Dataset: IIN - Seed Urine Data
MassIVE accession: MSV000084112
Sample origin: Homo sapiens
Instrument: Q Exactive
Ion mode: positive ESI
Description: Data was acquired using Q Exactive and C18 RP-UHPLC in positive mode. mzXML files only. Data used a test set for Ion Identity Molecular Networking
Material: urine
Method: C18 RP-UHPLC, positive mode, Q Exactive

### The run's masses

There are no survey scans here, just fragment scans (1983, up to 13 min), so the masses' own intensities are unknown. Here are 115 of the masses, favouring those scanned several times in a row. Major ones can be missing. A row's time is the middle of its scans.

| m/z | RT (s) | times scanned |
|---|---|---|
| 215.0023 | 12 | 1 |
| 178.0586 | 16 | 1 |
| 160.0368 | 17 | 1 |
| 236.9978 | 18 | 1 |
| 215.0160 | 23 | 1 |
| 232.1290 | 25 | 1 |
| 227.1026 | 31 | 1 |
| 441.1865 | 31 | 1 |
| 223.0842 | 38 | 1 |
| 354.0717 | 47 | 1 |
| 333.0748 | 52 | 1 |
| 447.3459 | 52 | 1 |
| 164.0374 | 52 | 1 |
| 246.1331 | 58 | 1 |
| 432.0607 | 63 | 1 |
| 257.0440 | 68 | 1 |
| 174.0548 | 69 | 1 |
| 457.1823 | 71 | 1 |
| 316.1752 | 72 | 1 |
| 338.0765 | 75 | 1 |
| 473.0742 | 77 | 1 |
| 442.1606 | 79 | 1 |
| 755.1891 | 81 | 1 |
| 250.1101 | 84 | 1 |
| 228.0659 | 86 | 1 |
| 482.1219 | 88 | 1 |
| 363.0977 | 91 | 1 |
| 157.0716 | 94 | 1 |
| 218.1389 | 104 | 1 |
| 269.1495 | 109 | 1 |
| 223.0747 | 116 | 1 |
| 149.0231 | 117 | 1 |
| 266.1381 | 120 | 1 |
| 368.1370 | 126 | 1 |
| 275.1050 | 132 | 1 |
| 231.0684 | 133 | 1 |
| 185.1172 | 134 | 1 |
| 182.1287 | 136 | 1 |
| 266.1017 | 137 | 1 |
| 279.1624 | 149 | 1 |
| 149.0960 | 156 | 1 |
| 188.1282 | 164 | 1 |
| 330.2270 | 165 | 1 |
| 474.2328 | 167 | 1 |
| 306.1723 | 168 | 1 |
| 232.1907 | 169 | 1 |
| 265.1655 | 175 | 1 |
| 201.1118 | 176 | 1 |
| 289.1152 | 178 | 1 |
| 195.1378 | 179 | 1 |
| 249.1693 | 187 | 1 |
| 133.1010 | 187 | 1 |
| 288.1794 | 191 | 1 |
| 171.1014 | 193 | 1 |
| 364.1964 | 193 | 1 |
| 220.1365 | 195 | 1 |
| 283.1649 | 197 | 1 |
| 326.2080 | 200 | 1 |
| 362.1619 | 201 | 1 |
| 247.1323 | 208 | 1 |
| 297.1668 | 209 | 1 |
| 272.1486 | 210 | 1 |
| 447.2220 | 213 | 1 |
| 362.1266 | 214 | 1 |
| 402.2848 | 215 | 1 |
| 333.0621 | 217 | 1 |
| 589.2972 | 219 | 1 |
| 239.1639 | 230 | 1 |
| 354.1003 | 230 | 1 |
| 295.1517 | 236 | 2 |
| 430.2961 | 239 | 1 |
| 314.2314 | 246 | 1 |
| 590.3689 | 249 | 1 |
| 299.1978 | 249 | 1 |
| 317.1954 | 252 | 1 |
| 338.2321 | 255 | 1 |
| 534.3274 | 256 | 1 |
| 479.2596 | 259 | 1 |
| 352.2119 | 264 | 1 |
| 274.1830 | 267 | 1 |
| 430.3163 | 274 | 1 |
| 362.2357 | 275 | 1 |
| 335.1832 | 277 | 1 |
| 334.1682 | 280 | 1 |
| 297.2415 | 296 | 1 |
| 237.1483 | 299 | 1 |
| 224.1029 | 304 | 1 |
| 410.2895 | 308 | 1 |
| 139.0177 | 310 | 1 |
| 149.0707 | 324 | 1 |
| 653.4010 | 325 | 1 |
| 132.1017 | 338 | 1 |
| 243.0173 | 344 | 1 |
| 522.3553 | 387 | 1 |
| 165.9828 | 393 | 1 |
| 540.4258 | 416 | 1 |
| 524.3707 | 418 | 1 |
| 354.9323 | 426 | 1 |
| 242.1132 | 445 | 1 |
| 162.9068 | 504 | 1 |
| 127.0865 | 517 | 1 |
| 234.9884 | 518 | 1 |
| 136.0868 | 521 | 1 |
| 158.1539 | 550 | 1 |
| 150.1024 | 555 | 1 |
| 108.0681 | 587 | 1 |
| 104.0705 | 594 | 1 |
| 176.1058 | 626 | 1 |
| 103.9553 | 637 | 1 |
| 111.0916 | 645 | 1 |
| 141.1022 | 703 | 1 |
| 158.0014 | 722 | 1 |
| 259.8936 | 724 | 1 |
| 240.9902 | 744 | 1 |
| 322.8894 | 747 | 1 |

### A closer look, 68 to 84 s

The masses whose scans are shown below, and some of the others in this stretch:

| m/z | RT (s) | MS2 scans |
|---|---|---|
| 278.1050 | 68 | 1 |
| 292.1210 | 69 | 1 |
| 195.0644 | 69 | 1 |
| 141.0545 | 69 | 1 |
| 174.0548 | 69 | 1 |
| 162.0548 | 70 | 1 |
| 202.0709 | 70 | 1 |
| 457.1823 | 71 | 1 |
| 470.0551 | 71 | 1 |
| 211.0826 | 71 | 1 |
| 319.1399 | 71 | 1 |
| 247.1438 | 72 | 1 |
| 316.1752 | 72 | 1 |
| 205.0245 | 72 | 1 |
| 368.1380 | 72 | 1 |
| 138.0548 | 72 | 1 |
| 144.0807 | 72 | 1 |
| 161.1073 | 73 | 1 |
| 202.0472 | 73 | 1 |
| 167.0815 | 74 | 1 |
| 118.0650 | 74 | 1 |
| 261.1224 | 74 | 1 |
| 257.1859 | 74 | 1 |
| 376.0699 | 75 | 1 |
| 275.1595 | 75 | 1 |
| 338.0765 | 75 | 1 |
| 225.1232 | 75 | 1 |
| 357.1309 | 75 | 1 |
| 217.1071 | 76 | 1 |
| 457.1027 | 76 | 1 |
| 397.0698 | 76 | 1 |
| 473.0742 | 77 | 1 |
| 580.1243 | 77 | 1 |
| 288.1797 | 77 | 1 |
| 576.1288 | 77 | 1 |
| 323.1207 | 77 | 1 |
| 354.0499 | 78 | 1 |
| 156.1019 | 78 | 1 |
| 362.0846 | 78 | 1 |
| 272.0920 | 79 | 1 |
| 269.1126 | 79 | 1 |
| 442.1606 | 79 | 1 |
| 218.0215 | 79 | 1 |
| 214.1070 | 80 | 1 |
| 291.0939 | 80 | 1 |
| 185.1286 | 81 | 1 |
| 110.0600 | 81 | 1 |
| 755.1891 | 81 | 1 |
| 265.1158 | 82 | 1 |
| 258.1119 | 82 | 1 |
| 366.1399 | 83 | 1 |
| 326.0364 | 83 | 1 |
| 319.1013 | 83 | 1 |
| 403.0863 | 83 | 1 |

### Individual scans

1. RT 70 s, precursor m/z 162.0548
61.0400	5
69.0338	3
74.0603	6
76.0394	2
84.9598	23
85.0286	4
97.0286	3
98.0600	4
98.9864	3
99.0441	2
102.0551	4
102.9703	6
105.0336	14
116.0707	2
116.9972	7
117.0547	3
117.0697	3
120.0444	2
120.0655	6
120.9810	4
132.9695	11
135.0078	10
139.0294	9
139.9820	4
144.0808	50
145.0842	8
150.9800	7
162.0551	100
Composition C9H8NO2+; not identified further. This scan alone may not settle the call.

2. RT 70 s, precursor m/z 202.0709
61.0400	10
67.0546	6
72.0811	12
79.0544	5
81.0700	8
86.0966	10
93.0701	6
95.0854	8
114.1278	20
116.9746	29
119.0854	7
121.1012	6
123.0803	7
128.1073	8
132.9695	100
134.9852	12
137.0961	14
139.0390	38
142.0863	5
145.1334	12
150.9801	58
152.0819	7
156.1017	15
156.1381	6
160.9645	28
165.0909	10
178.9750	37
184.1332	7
Composition C8H12NO5+; not identified further. This ion alone may not settle the call. Some main peaks are unassigned, so the spectrum may be mixed.

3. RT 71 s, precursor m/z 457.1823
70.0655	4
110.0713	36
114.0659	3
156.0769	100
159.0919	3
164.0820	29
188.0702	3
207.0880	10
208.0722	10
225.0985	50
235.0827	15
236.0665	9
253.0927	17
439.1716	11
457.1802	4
Tentatively NC(CC(=O)O)C(=O)NC(Cc1cnc[nH]1)C(=O)NC(Cc1c[nH]c2ccccc12)C(=O)O or a related isomer (C21H24N6O6, [M+H]+). (p = 0.52).
Peaks: 457.1802: C21H25N6O6+ precursor; 439.1716: C21H23N6O5+; 253.0927: C10H13N4O4+; 236.0665: C10H10N3O4+; 235.0827: C10H11N4O3+; 225.0985: C9H13N4O3+; 208.0722: C9H10N3O3+; 207.0880: C9H11N4O2+; 164.0820: C8H10N3O+; 156.0769: C6H10N3O2+; 110.0713: C5H8N3+
Structure candidates for C21H24N6O6 [M+H]+, most likely first: NC(CC(=O)O)C(=O)NC(Cc1cnc[nH]1)C(=O)NC(Cc1c[nH]c2ccccc12)C(=O)O 0.36; NC(Cc1c[nH]c2ccccc12)C(=O)NC(CC(=O)O)C(=O)NC(Cc1cnc[nH]1)C(=O)O 0.03; none of these 0.61

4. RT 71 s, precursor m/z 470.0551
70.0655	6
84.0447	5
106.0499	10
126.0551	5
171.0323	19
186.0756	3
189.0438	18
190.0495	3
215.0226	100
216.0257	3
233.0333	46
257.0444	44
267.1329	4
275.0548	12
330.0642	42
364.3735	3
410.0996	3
Low-mass fragments fit 126.0551 C6H8NO2+, 106.0499 C3H8NO3+, 70.0655 C4H8N+.

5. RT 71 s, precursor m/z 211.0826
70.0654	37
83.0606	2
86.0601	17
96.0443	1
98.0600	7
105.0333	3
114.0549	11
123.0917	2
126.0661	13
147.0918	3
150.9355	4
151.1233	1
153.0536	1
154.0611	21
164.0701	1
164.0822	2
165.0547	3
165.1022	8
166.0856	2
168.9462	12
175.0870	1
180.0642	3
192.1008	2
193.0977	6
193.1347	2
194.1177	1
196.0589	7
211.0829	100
[M+H]+ of C8H10N4O3; best candidate, uncertain: 1,3,7-trimethyluric acid, Cn1c(=O)c2c(nc(O)n2C)n(C)c1=O. (p = 0.58).
Peaks: 211.0829: C8H11N4O3+ precursor; 196.0589: C7H8N4O3+•; 154.0611: C6H8N3O2+; 126.0661: C5H8N3O+; 123.0917: C7H11N2+; 114.0549: C5H8NO2+; 98.0600: C5H8NO+; 96.0443: C5H6NO+; 86.0601: C4H8NO+; 83.0606: C4H7N2+; 70.0654: C4H8N+
Structure candidates for C8H10N4O3 [M+H]+, most likely first: 1,3,7-trimethyluric acid, Cn1c(=O)c2c(nc(O)n2C)n(C)c1=O 0.58; 1,3,9-trimethyluric acid, Cn1c(=O)c2[nH]c(=O)n(C)c2n(C)c1=O 0.05; 1,7,9-trimethyl-3H-purine-2,6,8-trione, Cn1c(=O)[nH]c2c(c1=O)n(C)c(=O)n2C 0.03; none of these 0.34

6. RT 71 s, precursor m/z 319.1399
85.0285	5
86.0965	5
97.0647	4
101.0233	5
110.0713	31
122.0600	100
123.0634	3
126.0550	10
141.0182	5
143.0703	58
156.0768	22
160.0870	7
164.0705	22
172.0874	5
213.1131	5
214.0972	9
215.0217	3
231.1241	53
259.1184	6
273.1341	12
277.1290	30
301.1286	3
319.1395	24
C15H19N4O4+; most likely C15H18N4O4 as [M+H]+. No structure assigned. (p = 0.88). Class: Carboxylic acids and derivatives.
Peaks: 319.1395: C15H19N4O4+ precursor; 277.1290: C13H17N4O3+; 273.1341: C14H17N4O2+; 259.1184: C13H15N4O2+; 231.1241: C12H15N4O+; 214.0972: C12H12N3O+; 213.1131: C12H13N4+; 172.0874: C10H10N3+; 164.0705: C9H10NO2+; 160.0870: C9H10N3+; 156.0768: C6H10N3O2+; 143.0703: C7H11O3+; 141.0182: C6H5O4+; 126.0550: C6H8NO2+; 122.0600: C7H8NO+; 110.0713: C5H8N3+; 101.0233: C4H5O3+; 97.0647: C6H9O+; 86.0965: C5H12N+; 85.0285: C4H5O2+
Structure candidates for C15H18N4O4 [M+H]+, most likely first: CC(=O)c1cccn1CCC(=O)NC(Cc1cnc[nH]1)C(=O)O (in silico) 0.17; none of these 0.83

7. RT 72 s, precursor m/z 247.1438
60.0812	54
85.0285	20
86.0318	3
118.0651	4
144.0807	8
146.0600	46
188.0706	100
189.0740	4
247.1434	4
Hypaphorine, C14H18N2O2, [M+H]+, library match (level 2). SMILES C[N+](C)(C)C(Cc1c[nH]c2ccccc12)C(=O)[O-]. Compound class: Organic acids and derivatives > Carboxylic acids and derivatives.
Peaks: 247.1434: C14H19N2O2+ precursor; 188.0706: C11H10NO2+; 146.0600: C9H8NO+; 144.0807: C10H10N+; 118.0651: C8H8N+ (piece *c1c[nH]c2ccccc12); 60.0812: C3H10N+ protonated trimethylamine

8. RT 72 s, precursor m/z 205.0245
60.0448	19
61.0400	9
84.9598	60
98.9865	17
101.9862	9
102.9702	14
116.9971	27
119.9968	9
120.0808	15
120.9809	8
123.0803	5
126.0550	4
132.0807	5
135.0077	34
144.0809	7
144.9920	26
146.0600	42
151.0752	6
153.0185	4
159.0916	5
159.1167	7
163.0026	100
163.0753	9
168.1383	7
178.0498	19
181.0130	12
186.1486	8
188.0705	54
Likely calcium adduct ion: CaC3H9N4O4+. (p = 0.65)

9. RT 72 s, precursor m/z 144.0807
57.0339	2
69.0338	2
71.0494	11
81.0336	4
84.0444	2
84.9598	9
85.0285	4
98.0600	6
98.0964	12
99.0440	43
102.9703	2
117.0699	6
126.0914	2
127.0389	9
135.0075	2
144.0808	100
Tentative composition C10H10N+. This scan alone may not settle the call.

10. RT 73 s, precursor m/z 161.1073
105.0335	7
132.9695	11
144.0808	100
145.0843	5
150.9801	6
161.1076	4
C10H13N2+; most likely C10H12N2 as [M+H]+. No structure assigned. (p = 0.73).
Peaks: 161.1076: C10H13N2+ precursor; 144.0808: C10H10N+
Structure candidates for C10H12N2 [M+H]+, most likely first: Tryptamine, NCCc1c[nH]c2ccccc12 0.17; (2-methyl-3H-indol-5-yl)methanamine, CC1=Nc2ccc(CN)cc2C1 0.05; none of these 0.78

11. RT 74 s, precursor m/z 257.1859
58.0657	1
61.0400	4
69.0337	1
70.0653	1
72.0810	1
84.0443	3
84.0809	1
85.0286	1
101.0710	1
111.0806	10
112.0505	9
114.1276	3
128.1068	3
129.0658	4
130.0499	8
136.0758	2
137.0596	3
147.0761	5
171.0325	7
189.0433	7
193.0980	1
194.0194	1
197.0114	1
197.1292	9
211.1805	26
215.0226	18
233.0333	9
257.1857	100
C13H25N2O3+; most likely C13H24N2O3 as [M+H]+. No structure assigned. (p = 0.77). Class: Carboxylic acids and derivatives.
Peaks: 257.1857: C13H25N2O3+ precursor; 211.1805: C12H23N2O+; 197.1292: C10H17N2O2+; 147.0761: C5H11N2O3+; 137.0596: C8H9O2+; 136.0758: C8H10NO+; 130.0499: C5H8NO3+; 129.0658: C5H9N2O2+; 128.1068: C7H14NO+; 114.1276: C7H16N+; 111.0806: C7H11O+; 101.0710: C4H9N2O+; 85.0286: C4H5O2+; 84.0809: C5H10N+; 84.0443: C4H6NO+; 72.0810: C4H10N+; 70.0653: C4H8N+; 69.0337: C4H5O+; 58.0657: C3H8N+
Structure candidates for C13H24N2O3 [M+H]+, most likely first: 2-amino-6-(cyclohexanecarbonylamino)hexanoic acid, NC(CCCCNC(=O)C1CCCCC1)C(=O)O 0.15; CCCCC=CC(=O)NC(CCCCN)C(=O)O (in silico) 0.10; none of these 0.75

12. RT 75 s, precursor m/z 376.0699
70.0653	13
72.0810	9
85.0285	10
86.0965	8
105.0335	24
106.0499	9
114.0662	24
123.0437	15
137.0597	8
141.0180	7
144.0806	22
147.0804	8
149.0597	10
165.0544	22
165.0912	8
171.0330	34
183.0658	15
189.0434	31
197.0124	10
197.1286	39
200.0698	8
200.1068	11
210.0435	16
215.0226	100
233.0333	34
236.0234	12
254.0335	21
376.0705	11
Low-mass fragments fit 144.0806 C10H10N+, 114.0662 C4H8N3O+, 106.0499 C3H8NO3+, 86.0965 C5H12N+, 85.0285 C4H5O2+, 72.0810 C4H10N+, 70.0653 C4H8N+.

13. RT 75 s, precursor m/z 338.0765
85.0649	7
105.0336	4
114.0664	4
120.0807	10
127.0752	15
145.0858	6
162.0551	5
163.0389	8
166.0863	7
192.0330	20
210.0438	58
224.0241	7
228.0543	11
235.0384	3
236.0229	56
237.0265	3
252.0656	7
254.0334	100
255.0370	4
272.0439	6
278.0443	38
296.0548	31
Low-mass fragments fit 145.0858 C7H13O3+, 127.0752 C7H11O2+, 120.0807 C8H10N+, 85.0649 C5H9O+.

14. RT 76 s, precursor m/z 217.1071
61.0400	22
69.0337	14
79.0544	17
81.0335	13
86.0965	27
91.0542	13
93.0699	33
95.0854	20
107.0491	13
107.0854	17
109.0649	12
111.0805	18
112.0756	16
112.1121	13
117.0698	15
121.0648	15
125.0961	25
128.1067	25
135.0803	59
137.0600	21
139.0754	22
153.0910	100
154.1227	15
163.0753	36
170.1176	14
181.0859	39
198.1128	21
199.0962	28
Precursor loses H2O to 199.0962, 2 H2O to 181.0859, 3 H2O to 163.0753, CH2O2 + H2O to 153.0910. Low-mass fragments fit 154.1227 C9H16NO+, 125.0961 C8H13O+, 112.1121 C7H14N+, 112.0756 C6H10NO+, 111.0805 C7H11O+, 109.0649 C7H9O+, 107.0854 C8H11+, 95.0854 C7H11+, 93.0699 C7H9+, 86.0965 C5H12N+, 81.0335 C5H5O+, 79.0544 C6H7+, 69.0337 C4H5O+.

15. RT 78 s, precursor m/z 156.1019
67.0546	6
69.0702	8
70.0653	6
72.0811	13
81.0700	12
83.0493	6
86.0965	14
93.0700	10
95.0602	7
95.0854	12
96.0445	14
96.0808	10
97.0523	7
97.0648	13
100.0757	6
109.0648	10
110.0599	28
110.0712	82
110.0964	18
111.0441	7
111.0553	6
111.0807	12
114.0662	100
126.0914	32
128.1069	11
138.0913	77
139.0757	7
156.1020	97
Composition C8H14NO2+; not identified further. (p = 0.97).
Peaks: 156.1020: C8H14NO2+ precursor; 139.0757: C8H11O2+; 138.0913: C8H12NO+; 128.1069: C7H14NO+; 126.0914: C7H12NO+; 111.0807: C7H11O+; 111.0441: C6H7O2+; 110.0964: C7H12N+; 110.0599: C6H8NO+; 109.0648: C7H9O+; 100.0757: C5H10NO+; 97.0648: C6H9O+; 96.0808: C6H10N+; 96.0445: C5H6NO+; 95.0854: C7H11+; 93.0700: C7H9+; 86.0965: C5H12N+; 83.0493: C5H7O+; 81.0700: C6H9+; 72.0811: C4H10N+; 70.0653: C4H8N+; 69.0702: C5H9+; 67.0546: C5H7+

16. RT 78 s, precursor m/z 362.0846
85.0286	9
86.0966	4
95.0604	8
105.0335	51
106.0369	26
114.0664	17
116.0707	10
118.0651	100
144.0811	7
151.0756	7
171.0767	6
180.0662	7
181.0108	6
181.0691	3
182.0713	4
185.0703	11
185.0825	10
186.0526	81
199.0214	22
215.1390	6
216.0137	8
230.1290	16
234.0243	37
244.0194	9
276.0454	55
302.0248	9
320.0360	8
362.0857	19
C15H17NNaO8+; most likely C15H17NO8 as [M+Na]+. No structure assigned. (p = 0.76).
Peaks: 362.0857: C15H17NNaO8+ precursor; 234.0243: C7H8NO8+; 216.0137: C7H6NO7+; 199.0214: C6H8NaO6+; 186.0526: C9H9NNaO2+; 181.0108: C6H6NaO5+; 180.0662: C9H10NO3+; 151.0756: C9H11O2+; 144.0811: C10H10N+; 118.0651: C8H8N+; 116.0707: C5H10NO2+; 105.0335: C7H5O+; 85.0286: C4H5O2+

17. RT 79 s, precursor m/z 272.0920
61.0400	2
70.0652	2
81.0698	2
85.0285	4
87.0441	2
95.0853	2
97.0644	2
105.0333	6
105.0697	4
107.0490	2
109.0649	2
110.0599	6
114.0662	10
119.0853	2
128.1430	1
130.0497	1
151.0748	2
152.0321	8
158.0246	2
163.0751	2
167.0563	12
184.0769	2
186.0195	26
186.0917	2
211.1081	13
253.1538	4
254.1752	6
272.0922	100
C10H19NNaO4S+; most likely C10H19NO4S as [M+Na]+. No structure assigned. (p = 0.86). Class: Carboxylic acids and derivatives. This scan alone may not settle the call.
Peaks: 272.0922: C10H19NNaO4S+ precursor; 186.0917: C7H17NNaOS+; 186.0195: C5H9NNaO3S+; 184.0769: C7H15NNaOS+; 163.0751: C10H11O2+; 158.0246: C4H9NNaO2S+; 152.0321: C5H7NNaO3+; 151.0748: C9H11O2+; 130.0497: C5H8NO3+; 128.1430: C8H18N+; 119.0853: C9H11+; 110.0599: C6H8NO+; 109.0649: C7H9O+; 107.0490: C7H7O+; 105.0697: C8H9+; 105.0333: C7H5O+; 97.0644: C6H9O+; 95.0853: C7H11+; 87.0441: C4H7O2+; 85.0285: C4H5O2+; 81.0698: C6H9+; 70.0652: C4H8N+
Structure candidates for C10H19NO4S [M+Na]+, most likely first: N-acetylfelinine*, CC(=O)NC(CSC(C)(C)CCO)C(=O)O 0.28; CCCCC(O)SCC(NC(C)=O)C(=O)O (in silico) 0.03; none of these 0.69

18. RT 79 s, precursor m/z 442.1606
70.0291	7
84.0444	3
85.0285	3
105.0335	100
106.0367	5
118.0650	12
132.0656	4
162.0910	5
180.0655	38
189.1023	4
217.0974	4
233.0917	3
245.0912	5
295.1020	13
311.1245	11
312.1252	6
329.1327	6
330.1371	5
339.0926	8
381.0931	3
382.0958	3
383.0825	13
Candidate ion formulas, none certain: C22H24N3O7+ 0.55. If right, neutral C22H23N3O7, [M+H]+. If C22H24N3O7+: fragments: 311.1245 C14H19N2O6+, 245.0912 C13H13N2O3+, 180.0655 C9H10NO3+, 162.0910 C10H12NO+, 118.0650 C8H8N+, 105.0335 C7H5O+, 70.0291 C3H4NO+.

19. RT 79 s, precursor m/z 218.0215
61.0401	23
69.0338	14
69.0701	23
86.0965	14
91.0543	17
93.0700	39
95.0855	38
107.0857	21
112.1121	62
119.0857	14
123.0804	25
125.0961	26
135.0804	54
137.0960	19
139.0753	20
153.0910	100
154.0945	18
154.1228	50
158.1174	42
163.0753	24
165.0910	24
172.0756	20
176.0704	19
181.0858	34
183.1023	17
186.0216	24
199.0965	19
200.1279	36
Low-mass fragments fit 69.0701 C5H9+, 69.0338 C4H5O+.

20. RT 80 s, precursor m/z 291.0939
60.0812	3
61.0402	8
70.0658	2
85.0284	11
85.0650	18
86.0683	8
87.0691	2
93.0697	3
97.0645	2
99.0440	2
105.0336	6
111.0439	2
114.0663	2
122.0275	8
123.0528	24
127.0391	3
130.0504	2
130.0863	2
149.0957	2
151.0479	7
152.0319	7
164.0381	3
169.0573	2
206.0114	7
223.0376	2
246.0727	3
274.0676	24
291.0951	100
Candidate ion formulas, none certain: C9H15N4O7+ 0.71; C12H16N2NaO5+ 0.08. If C9H15N4O7+: assigned ions: 274.0676 C9H12N3O7+, 246.0727 C8H12N3O6+, 130.0863 C6H12NO2+, 130.0504 C5H8NO3+, 127.0391 C6H7O3+, 114.0663 C4H8N3O+, 111.0439 C6H7O2+, 105.0336 C7H5O+, 99.0440 C5H7O2+, 97.0645 C6H9O+, 93.0697 C7H9+, 85.0650 C5H9O+, 85.0284 C4H5O2+, 70.0658 C4H8N+, 60.0812 C3H10N+. Precursor loses NH3 to 274.0676, CH3NO to 246.0727.

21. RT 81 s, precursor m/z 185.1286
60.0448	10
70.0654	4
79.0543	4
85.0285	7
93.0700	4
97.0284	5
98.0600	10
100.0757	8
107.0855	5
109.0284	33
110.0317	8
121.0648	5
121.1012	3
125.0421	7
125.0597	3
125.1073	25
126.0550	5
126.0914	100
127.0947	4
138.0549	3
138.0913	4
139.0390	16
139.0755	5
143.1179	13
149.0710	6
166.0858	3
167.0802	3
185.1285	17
[M+H]+ of C9H16N2O2; best candidate, uncertain: N-[3-(2-oxopyrrolidin-1-yl)propyl]acetamide, CC(=O)NCCCN1CCCC1=O. (p = 0.51).
Peaks: 185.1285: C9H17N2O2+ precursor; 143.1179: C7H15N2O+; 139.0755: C8H11O2+; 138.0913: C8H12NO+; 126.0914: C7H12NO+; 126.0550: C6H8NO2+; 125.1073: C7H13N2+; 121.0648: C8H9O+; 107.0855: C8H11+; 100.0757: C5H10NO+; 98.0600: C5H8NO+; 97.0284: C5H5O2+; 93.0700: C7H9+; 85.0285: C4H5O2+; 60.0448: C2H6NO+
Structure candidates for C9H16N2O2 [M+H]+, most likely first: N-[3-(2-oxopyrrolidin-1-yl)propyl]acetamide, CC(=O)NCCCN1CCCC1=O 0.51; none of these 0.49

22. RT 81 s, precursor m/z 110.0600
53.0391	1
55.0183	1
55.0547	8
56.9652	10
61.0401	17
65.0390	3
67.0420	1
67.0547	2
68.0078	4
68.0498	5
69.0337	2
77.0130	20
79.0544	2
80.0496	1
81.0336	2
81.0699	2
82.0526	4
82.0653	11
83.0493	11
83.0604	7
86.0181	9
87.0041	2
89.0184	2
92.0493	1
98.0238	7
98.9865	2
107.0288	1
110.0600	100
Tentative composition C6H8NO+.

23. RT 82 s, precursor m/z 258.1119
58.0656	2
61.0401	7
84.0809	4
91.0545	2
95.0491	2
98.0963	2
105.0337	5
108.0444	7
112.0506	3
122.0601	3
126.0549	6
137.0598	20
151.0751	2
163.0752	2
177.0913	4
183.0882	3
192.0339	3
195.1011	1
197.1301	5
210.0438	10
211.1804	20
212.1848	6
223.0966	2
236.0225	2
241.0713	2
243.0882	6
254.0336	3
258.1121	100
Tentative composition C15H16NO3+.

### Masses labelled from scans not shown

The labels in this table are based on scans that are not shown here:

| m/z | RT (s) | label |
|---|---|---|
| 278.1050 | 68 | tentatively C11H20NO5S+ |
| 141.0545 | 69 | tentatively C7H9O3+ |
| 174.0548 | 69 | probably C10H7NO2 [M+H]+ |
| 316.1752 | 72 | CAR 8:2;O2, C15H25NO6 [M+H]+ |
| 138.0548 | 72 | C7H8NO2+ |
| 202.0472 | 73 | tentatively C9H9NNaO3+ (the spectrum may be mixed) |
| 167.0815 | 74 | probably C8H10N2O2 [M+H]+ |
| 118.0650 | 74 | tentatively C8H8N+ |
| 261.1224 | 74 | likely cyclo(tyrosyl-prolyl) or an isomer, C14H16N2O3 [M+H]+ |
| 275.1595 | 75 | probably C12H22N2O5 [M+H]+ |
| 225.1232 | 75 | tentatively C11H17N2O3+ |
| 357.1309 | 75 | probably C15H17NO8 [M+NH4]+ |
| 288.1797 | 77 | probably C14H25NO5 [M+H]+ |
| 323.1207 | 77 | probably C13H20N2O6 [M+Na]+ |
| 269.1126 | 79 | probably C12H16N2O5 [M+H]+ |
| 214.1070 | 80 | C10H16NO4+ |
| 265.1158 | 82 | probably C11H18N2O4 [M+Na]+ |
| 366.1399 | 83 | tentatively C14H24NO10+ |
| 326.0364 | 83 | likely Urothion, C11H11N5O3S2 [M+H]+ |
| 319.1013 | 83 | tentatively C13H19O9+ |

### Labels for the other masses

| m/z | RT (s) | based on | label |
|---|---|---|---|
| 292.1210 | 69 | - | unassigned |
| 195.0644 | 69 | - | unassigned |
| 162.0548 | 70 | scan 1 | probably C9H8NO2+ |
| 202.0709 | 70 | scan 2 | probably C8H12NO5+ (the spectrum may be mixed) |
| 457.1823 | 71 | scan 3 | tentatively NC(CC(=O)O)C(=O)NC(Cc1cnc[nH]1)C(=O)NC(Cc1c[nH]c2ccccc12)C(=O)O or an isomer, C21H24N6O6 [M+H]+ |
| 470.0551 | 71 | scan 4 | unassigned |
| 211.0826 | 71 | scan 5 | tentatively 1,3,7-trimethyluric acid, C8H10N4O3 [M+H]+ |
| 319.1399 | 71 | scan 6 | probably C15H18N4O4 [M+H]+ |
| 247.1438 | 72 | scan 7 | putatively Hypaphorine, C14H18N2O2 [M+H]+ |
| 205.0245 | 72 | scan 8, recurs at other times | probably a calcium adduct ion (perhaps background, or a peak's tail) |
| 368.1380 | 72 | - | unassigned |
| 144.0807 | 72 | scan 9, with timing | probably [M+H-NH3]+ of the molecule that gives 161.1073 (C10H12N2) |
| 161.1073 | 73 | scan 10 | probably C10H12N2 [M+H]+ |
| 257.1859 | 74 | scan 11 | probably C13H24N2O3 [M+H]+ |
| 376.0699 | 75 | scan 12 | unassigned |
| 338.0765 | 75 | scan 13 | unassigned |
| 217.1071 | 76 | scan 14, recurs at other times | unassigned (perhaps background, or a peak's tail) |
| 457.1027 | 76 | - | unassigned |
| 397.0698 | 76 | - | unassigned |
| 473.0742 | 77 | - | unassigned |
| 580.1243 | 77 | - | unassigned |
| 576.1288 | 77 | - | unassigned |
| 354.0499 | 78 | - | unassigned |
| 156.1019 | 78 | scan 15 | C8H14NO2+ |
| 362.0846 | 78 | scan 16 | probably C15H17NO8 [M+Na]+ |
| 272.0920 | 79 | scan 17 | probably C10H19NO4S [M+Na]+ |
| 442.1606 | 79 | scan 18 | unassigned |
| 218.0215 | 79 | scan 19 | unassigned |
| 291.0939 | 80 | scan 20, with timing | probably [M+Na]+ of the molecule that gives 269.1126 (C12H16N2O5) |
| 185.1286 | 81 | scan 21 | tentatively N-[3-(2-oxopyrrolidin-1-yl)propyl]acetamide, C9H16N2O2 [M+H]+ |
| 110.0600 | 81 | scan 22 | tentatively C6H8NO+ |
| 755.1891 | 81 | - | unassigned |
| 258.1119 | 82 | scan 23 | tentatively C15H16NO3+ |
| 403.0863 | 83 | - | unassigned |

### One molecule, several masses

- At 73 s, 2 masses probably come from one molecule, C10H12N2: 161.1073 [M+H]+ and 144.0807 [M+H-NH3]+.
- At 79 s, 2 masses probably come from one molecule, C12H16N2O5: 269.1126 [M+H]+ and 291.0939 [M+Na]+.